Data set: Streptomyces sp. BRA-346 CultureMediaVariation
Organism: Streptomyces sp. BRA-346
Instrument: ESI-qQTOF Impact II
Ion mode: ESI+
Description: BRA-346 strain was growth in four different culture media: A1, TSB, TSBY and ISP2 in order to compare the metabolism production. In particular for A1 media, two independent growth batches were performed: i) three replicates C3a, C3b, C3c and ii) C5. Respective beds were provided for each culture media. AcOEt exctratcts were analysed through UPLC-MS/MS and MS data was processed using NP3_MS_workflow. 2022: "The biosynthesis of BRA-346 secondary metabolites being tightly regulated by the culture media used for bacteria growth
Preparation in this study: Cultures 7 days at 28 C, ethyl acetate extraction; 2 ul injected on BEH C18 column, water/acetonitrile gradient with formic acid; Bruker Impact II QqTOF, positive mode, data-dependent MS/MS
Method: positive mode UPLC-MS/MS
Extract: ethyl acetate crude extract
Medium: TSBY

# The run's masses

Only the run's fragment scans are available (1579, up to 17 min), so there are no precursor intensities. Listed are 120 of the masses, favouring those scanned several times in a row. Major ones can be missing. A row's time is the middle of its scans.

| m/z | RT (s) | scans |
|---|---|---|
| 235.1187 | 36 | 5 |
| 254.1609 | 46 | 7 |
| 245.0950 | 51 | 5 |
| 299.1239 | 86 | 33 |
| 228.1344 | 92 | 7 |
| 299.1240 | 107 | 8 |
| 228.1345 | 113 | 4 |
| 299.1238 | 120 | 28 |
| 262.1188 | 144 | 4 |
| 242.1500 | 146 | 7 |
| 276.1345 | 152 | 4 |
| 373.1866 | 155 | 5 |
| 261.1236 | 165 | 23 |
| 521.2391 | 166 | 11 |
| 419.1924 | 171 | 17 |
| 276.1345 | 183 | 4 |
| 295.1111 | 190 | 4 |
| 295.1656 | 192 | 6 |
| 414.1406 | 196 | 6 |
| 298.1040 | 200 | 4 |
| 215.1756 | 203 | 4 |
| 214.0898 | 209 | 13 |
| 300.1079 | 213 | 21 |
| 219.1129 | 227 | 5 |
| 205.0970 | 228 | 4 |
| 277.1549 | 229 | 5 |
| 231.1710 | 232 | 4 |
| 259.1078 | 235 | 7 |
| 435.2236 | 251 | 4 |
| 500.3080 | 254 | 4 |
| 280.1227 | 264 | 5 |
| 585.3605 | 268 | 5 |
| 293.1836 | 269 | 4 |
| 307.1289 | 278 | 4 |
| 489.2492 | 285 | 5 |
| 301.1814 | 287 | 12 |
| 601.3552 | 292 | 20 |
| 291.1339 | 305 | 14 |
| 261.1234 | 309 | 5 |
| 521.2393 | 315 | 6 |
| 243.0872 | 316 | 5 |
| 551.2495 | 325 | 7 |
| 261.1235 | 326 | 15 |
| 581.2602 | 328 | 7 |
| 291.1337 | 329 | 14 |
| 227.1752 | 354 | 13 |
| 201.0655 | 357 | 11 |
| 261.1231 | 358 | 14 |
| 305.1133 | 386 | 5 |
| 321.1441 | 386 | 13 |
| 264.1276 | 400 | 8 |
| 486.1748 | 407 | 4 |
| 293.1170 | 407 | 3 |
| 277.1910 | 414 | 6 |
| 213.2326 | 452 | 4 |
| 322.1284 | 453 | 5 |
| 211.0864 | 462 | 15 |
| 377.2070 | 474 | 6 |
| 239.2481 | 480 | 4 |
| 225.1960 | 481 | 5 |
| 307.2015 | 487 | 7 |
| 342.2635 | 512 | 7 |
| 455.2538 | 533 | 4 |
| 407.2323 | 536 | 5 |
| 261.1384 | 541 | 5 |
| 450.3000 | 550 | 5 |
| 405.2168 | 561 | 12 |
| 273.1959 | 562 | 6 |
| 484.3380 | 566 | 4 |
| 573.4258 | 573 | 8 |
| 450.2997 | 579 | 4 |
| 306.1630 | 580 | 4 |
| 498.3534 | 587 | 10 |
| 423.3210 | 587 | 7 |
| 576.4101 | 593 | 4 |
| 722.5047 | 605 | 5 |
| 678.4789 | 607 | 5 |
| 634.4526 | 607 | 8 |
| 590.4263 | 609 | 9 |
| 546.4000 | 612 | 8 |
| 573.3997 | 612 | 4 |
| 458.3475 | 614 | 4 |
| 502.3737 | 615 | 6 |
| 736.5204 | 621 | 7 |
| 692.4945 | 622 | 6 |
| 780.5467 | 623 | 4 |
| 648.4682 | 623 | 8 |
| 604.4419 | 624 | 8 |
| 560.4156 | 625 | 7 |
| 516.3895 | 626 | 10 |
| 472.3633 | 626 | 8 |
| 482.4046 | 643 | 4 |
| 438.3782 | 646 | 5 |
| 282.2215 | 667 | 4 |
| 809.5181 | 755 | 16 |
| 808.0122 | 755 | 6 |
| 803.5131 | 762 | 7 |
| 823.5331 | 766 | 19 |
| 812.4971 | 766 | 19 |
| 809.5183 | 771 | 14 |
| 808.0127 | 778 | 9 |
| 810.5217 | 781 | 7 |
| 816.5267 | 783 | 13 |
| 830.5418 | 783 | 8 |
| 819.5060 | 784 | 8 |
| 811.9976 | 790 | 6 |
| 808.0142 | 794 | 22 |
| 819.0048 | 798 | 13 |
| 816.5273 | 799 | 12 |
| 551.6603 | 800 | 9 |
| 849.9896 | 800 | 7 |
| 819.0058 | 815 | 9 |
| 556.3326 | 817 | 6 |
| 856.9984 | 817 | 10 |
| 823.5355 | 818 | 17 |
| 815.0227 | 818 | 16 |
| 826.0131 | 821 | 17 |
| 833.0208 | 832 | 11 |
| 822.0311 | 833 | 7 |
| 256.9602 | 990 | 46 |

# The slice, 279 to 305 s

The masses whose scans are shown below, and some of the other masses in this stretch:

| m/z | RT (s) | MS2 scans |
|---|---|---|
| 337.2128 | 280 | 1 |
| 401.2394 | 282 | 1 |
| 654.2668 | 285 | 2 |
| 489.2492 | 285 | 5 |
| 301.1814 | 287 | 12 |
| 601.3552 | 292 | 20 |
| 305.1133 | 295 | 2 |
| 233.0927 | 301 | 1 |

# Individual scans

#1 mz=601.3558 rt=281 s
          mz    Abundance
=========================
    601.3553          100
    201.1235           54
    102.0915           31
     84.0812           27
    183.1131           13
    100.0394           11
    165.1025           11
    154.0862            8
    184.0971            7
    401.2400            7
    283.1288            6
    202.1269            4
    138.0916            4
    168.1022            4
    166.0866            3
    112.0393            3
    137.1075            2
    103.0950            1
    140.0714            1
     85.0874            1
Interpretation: deferrioxamine E, C27H48N6O9, [M+H]+, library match (level 2). SMILES O=C1CCC(=O)N(O)CCCCCNC(=O)CCC(=O)N(O)CCCCCNC(=O)CCC(=O)N(O)CCCCCN1.
Assigned peaks: 84.0812 = C5H10N+; 100.0394 = C4H6NO2+; 102.0915 = C5H12NO+; 112.0393 = C5H6NO2+; 137.1075 = C8H13N2+; 138.0916 = C8H12NO+; 140.0714 = C7H10NO2+; 154.0862 = C8H12NO2+; 165.1025 = C9H13N2O+; 166.0866 = C9H12NO2+; 168.1022 = C9H14NO2+; 183.1131 = C9H15N2O2+; 184.0971 = C9H14NO3+; 201.1235 = C9H17N2O3+; 283.1288 = C13H19N2O5+; 401.2400 = C18H33N4O6+; 601.3553 = precursor

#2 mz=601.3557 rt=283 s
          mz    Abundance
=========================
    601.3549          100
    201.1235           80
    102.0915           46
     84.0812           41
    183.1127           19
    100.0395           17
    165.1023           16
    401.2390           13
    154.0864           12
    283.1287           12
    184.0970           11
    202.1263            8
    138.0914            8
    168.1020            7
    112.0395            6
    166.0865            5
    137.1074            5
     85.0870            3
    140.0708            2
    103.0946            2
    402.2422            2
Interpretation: C27H48N6O9, seen as [M+H]+. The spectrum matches deferrioxamine E, O=C1CCC(=O)NCCCCCN(O)C(=O)CCC(=O)NCCCCCN(O)C(=O)CCC(=O)NCCCCCN1O (MSI level 2). A positional isomer or stereoisomer could give the same spectrum.
Assigned peaks: 84.0812 = C5H10N+; 100.0395 = C4H6NO2+; 102.0915 = C5H12NO+; 112.0395 = C5H6NO2+; 137.1074 = C8H13N2+; 138.0914 = C8H12NO+; 140.0708 = C7H10NO2+; 154.0864 = C8H12NO2+; 165.1023 = C9H13N2O+; 166.0865 = C9H12NO2+; 168.1020 = C9H14NO2+; 183.1127 = C9H15N2O2+; 184.0970 = C9H14NO3+; 201.1235 = C9H17N2O3+; 283.1287 = C13H19N2O5+; 401.2390 = C18H33N4O6+; 601.3549 = precursor

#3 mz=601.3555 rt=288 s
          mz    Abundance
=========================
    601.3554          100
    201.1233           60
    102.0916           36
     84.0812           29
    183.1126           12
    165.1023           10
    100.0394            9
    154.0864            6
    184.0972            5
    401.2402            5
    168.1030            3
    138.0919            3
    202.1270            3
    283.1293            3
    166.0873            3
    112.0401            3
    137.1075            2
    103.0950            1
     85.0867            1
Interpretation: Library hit: deferrioxamine E; C27H48N6O9; [M+H]+; O=C1CCC(=O)N(O)CCCCCNC(=O)CCC(=O)N(O)CCCCCNC(=O)CCC(=O)N(O)CCCCCN1.
Assigned peaks: 84.0812 = C5H10N+; 100.0394 = C4H6NO2+; 102.0916 = C5H12NO+; 112.0401 = C5H6NO2+; 137.1075 = C8H13N2+; 138.0919 = C8H12NO+; 154.0864 = C8H12NO2+; 165.1023 = C9H13N2O+; 166.0873 = C9H12NO2+; 168.1030 = C9H14NO2+; 183.1126 = C9H15N2O2+; 184.0972 = C9H14NO3+; 201.1233 = C9H17N2O3+; 401.2402 = C18H33N4O6+; 601.3554 = precursor

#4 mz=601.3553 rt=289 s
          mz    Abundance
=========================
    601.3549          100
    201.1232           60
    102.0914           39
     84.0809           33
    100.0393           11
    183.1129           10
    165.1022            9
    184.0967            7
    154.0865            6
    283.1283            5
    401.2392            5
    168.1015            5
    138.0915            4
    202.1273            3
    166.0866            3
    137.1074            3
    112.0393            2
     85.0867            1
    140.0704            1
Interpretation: [M+H]+, C27H48N6O9, O=C1CCC(=O)N(O)CCCCCNC(=O)CCC(=O)N(O)CCCCCNC(=O)CCC(=O)N(O)CCCCCN1, deferrioxamine E [level 2].
Assigned peaks: 84.0809 = C5H10N+; 100.0393 = C4H6NO2+; 102.0914 = C5H12NO+; 112.0393 = C5H6NO2+; 137.1074 = C8H13N2+; 138.0915 = C8H12NO+; 140.0704 = C7H10NO2+; 154.0865 = C8H12NO2+; 165.1022 = C9H13N2O+; 166.0866 = C9H12NO2+; 168.1015 = C9H14NO2+; 183.1129 = C9H15N2O2+; 184.0967 = C9H14NO3+; 201.1232 = C9H17N2O3+; 283.1283 = C13H19N2O5+; 401.2392 = C18H33N4O6+; 601.3549 = precursor

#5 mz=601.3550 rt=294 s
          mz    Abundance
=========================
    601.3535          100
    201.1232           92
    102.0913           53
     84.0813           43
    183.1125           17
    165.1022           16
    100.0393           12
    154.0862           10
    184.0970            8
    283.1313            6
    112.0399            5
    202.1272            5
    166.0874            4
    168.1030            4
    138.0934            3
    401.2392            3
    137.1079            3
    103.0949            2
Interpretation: Neutral formula C27H48N6O9 ([M+H]+); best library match deferrioxamine E, SMILES O=C1CCC(=O)N(O)CCCCCNC(=O)CCC(=O)N(O)CCCCCNC(=O)CCC(=O)N(O)CCCCCN1.
Assigned peaks: 84.0813 = C5H10N+; 100.0393 = C4H6NO2+; 102.0913 = C5H12NO+; 112.0399 = C5H6NO2+; 137.1079 = C8H13N2+; 154.0862 = C8H12NO2+; 165.1022 = C9H13N2O+; 166.0874 = C9H12NO2+; 183.1125 = C9H15N2O2+; 184.0970 = C9H14NO3+; 201.1232 = C9H17N2O3+; 283.1313 = C14H15N6O+; 401.2392 = C18H33N4O6+; 601.3535 = precursor

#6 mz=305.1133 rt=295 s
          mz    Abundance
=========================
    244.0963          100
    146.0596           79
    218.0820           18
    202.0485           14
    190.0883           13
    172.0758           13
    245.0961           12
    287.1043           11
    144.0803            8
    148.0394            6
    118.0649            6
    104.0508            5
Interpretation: Formula only (level 4): C15H16N2O5, [M+H]+.
Assigned peaks: 118.0649 = C8H8N+ (C7H9NO5 lost); 144.0803 = C10H10N+ (C5H7NO5 lost); 146.0596 = C9H8NO+ (C6H9NO4 lost); 148.0394 = C8H6NO2+ (C7H11NO3 lost); 172.0758 = C11H10NO+ (C4H7NO4 lost); 218.0820 = C12H12NO3+ (C3H5NO2 lost); 244.0963 = C14H14NO3+ (CH3NO2 lost); 287.1043 = C15H15N2O4+ (H2O lost)

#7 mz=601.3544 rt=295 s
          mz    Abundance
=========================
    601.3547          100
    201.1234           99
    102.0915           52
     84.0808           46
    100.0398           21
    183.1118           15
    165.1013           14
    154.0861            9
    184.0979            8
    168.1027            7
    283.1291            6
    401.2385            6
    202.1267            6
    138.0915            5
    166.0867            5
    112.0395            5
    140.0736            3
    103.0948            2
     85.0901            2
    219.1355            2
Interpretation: Level 2: deferrioxamine E | C27H48N6O9 | [M+H]+ | O=C1CCC(=O)N(O)CCCCCNC(=O)CCC(=O)N(O)CCCCCNC(=O)CCC(=O)N(O)CCCCCN1.
Assigned peaks: 84.0808 = C5H10N+; 100.0398 = C4H6NO2+; 102.0915 = C5H12NO+; 112.0395 = C5H6NO2+; 138.0915 = C8H12NO+; 154.0861 = C8H12NO2+; 165.1013 = C7H11N5+•; 166.0867 = C9H12NO2+; 168.1027 = C9H14NO2+; 183.1118 = C7H13N5O+•; 184.0979 = C9H14NO3+; 201.1234 = C9H17N2O3+; 219.1355 = C10H15N6+; 401.2385 = C18H33N4O6+; 601.3547 = precursor

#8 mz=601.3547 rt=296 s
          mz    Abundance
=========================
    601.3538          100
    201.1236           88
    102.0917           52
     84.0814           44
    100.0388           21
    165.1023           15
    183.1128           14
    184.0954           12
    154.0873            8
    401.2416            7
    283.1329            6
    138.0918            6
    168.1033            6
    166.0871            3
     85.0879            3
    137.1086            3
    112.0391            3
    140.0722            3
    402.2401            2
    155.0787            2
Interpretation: Level 2: deferrioxamine E | C27H48N6O9 | [M+H]+ | O=C1CCC(=O)N(O)CCCCCNC(=O)CCC(=O)N(O)CCCCCNC(=O)CCC(=O)N(O)CCCCCN1.
Assigned peaks: 84.0814 = C5H10N+; 100.0388 = C4H6NO2+; 102.0917 = C5H12NO+; 112.0391 = C5H6NO2+; 138.0918 = C8H12NO+; 154.0873 = C8H12NO2+; 165.1023 = C9H13N2O+; 166.0871 = C9H12NO2+; 183.1128 = C9H15N2O2+; 184.0954 = C7H12N4O2+•; 201.1236 = C9H17N2O3+; 283.1329 = C18H19O3+; 601.3538 = precursor

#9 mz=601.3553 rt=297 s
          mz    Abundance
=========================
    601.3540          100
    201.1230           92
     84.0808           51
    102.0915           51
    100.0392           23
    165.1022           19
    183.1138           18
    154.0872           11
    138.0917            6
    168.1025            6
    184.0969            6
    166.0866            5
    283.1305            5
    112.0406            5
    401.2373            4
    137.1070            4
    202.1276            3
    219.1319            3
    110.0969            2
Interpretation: Neutral formula C27H48N6O9 ([M+H]+); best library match deferrioxamine E, SMILES O=C1CCC(=O)N(O)CCCCCNC(=O)CCC(=O)N(O)CCCCCNC(=O)CCC(=O)N(O)CCCCCN1.
Assigned peaks: 84.0808 = C5H10N+; 100.0392 = C4H6NO2+; 102.0915 = C5H12NO+; 110.0969 = C7H12N+; 137.1070 = C8H13N2+; 138.0917 = C8H12NO+; 154.0872 = C8H12NO2+; 165.1022 = C9H13N2O+; 166.0866 = C9H12NO2+; 168.1025 = C9H14NO2+; 183.1138 = C9H15N2O2+; 184.0969 = C9H14NO3+; 201.1230 = C9H17N2O3+; 601.3540 = precursor

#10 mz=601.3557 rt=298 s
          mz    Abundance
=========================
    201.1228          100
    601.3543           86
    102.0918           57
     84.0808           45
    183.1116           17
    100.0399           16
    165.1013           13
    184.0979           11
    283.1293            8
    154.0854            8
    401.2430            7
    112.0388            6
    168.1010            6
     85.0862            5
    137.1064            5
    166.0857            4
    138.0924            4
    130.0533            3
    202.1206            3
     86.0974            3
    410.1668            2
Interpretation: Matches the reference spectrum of deferrioxamine E. Formula C27H48N6O9, ion [M+H]+, structure O=C1CCC(=O)N(O)CCCCCNC(=O)CCC(=O)N(O)CCCCCNC(=O)CCC(=O)N(O)CCCCCN1.
Assigned peaks: 84.0808 = C5H10N+; 86.0974 = C5H12N+; 100.0399 = C4H6NO2+; 102.0918 = C5H12NO+; 112.0388 = C5H6NO2+; 137.1064 = C8H13N2+; 138.0924 = C8H12NO+; 165.1013 = C7H11N5+•; 166.0857 = C9H12NO2+; 183.1116 = C7H13N5O+•; 184.0979 = C9H14NO3+; 201.1228 = C9H17N2O3+; 601.3543 = precursor

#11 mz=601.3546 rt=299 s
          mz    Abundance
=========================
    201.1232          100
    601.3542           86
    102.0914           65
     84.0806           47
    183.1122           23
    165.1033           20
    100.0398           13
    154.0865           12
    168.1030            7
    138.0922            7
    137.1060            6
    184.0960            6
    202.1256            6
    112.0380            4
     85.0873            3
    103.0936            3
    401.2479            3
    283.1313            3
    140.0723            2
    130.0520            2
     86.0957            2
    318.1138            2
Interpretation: [M+H]+, C27H48N6O9, O=C1CCC(=O)N(O)CCCCCNC(=O)CCC(=O)N(O)CCCCCNC(=O)CCC(=O)N(O)CCCCCN1, deferrioxamine E [level 2].
Assigned peaks: 84.0806 = C5H10N+; 86.0957 = C5H12N+; 100.0398 = C4H6NO2+; 102.0914 = C5H12NO+; 138.0922 = C8H12NO+; 154.0865 = C8H12NO2+; 165.1033 = C9H13N2O+; 168.1030 = C9H14NO2+; 183.1122 = C9H15N2O2+; 201.1232 = C9H17N2O3+; 283.1313 = C14H15N6O+; 601.3542 = precursor

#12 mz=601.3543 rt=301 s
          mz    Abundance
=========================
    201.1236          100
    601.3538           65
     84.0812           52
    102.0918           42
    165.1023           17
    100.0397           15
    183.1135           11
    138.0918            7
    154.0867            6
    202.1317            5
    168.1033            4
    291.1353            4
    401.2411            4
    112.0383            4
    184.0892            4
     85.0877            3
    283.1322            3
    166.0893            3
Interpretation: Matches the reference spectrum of deferrioxamine E. Formula C27H48N6O9, ion [M+H]+, structure O=C1CCC(=O)N(O)CCCCCNC(=O)CCC(=O)N(O)CCCCCNC(=O)CCC(=O)N(O)CCCCCN1.
Assigned peaks: 84.0812 = C5H10N+; 100.0397 = C4H6NO2+; 102.0918 = C5H12NO+; 138.0918 = C8H12NO+; 154.0867 = C8H12NO2+; 165.1023 = C9H13N2O+; 183.1135 = C9H15N2O2+; 201.1236 = C9H17N2O3+; 283.1322 = C18H19O3+; 601.3538 = precursor

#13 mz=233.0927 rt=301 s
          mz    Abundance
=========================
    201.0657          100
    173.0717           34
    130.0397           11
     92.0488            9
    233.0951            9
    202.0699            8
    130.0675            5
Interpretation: [M+H]+ of C12H12N2O3; best candidate, uncertain: methyl 3-(4-oxo-3H-quinazolin-2-yl)propanoate, COC(=O)CCc1nc2ccccc2c(=O)[nH]1.
Chance of each structure for C12H12N2O3 [M+H]+: 0.61 methyl 3-(4-oxo-3H-quinazolin-2-yl)propanoate, COC(=O)CCc1nc2ccccc2c(=O)[nH]1; 0.39 not listed
Assigned peaks: 92.0488 = C6H6N+ (C6H7NO3 lost); 173.0717 = C10H9N2O+ (C2H4O2 lost); 201.0657 = C11H9N2O2+ (CH4O lost)

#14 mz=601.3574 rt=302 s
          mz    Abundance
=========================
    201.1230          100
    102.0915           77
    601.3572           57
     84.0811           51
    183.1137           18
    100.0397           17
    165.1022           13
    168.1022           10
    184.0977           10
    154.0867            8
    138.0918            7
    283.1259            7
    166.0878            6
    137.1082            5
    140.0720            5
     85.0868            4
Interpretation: [M+H]+, C27H48N6O9, O=C1CCC(=O)N(O)CCCCCNC(=O)CCC(=O)N(O)CCCCCNC(=O)CCC(=O)N(O)CCCCCN1, deferrioxamine E [level 2].
Assigned peaks: 84.0811 = C5H10N+; 100.0397 = C4H6NO2+; 102.0915 = C5H12NO+; 137.1082 = C8H13N2+; 138.0918 = C8H12NO+; 154.0867 = C8H12NO2+; 165.1022 = C9H13N2O+; 168.1022 = C9H14NO2+; 183.1137 = C9H15N2O2+; 184.0977 = C9H14NO3+; 201.1230 = C9H17N2O3+; 283.1259 = C8H19N4O7+; 601.3572 = precursor

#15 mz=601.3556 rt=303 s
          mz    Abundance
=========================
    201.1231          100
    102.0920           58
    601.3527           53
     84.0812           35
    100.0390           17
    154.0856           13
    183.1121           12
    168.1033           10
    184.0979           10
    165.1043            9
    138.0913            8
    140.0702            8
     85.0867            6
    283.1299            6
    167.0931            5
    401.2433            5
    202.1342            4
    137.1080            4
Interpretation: Level 2: deferrioxamine E | C27H48N6O9 | [M+H]+ | O=C1CCC(=O)N(O)CCCCCNC(=O)CCC(=O)N(O)CCCCCNC(=O)CCC(=O)N(O)CCCCCN1.
Assigned peaks: 84.0812 = C5H10N+; 100.0390 = C4H6NO2+; 102.0920 = C5H12NO+; 137.1080 = C8H13N2+; 138.0913 = C8H12NO+; 140.0702 = C7H10NO2+; 154.0856 = C8H12NO2+; 183.1121 = C9H15N2O2+; 184.0979 = C9H14NO3+; 201.1231 = C9H17N2O3+; 601.3527 = precursor

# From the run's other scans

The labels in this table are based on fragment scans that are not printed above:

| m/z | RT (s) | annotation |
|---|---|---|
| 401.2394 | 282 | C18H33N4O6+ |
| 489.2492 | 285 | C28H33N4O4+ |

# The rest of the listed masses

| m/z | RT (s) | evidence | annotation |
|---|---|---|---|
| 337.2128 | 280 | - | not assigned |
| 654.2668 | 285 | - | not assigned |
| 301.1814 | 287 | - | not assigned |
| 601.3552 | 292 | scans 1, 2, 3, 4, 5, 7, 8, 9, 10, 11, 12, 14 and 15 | putatively deferrioxamine E, C27H48N6O9 [M+H]+ |
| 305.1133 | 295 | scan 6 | probably C15H16N2O5 [M+H]+ |
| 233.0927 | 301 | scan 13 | tentatively methyl 3-(4-oxo-3H-quinazolin-2-yl)propanoate, C12H12N2O3 [M+H]+ |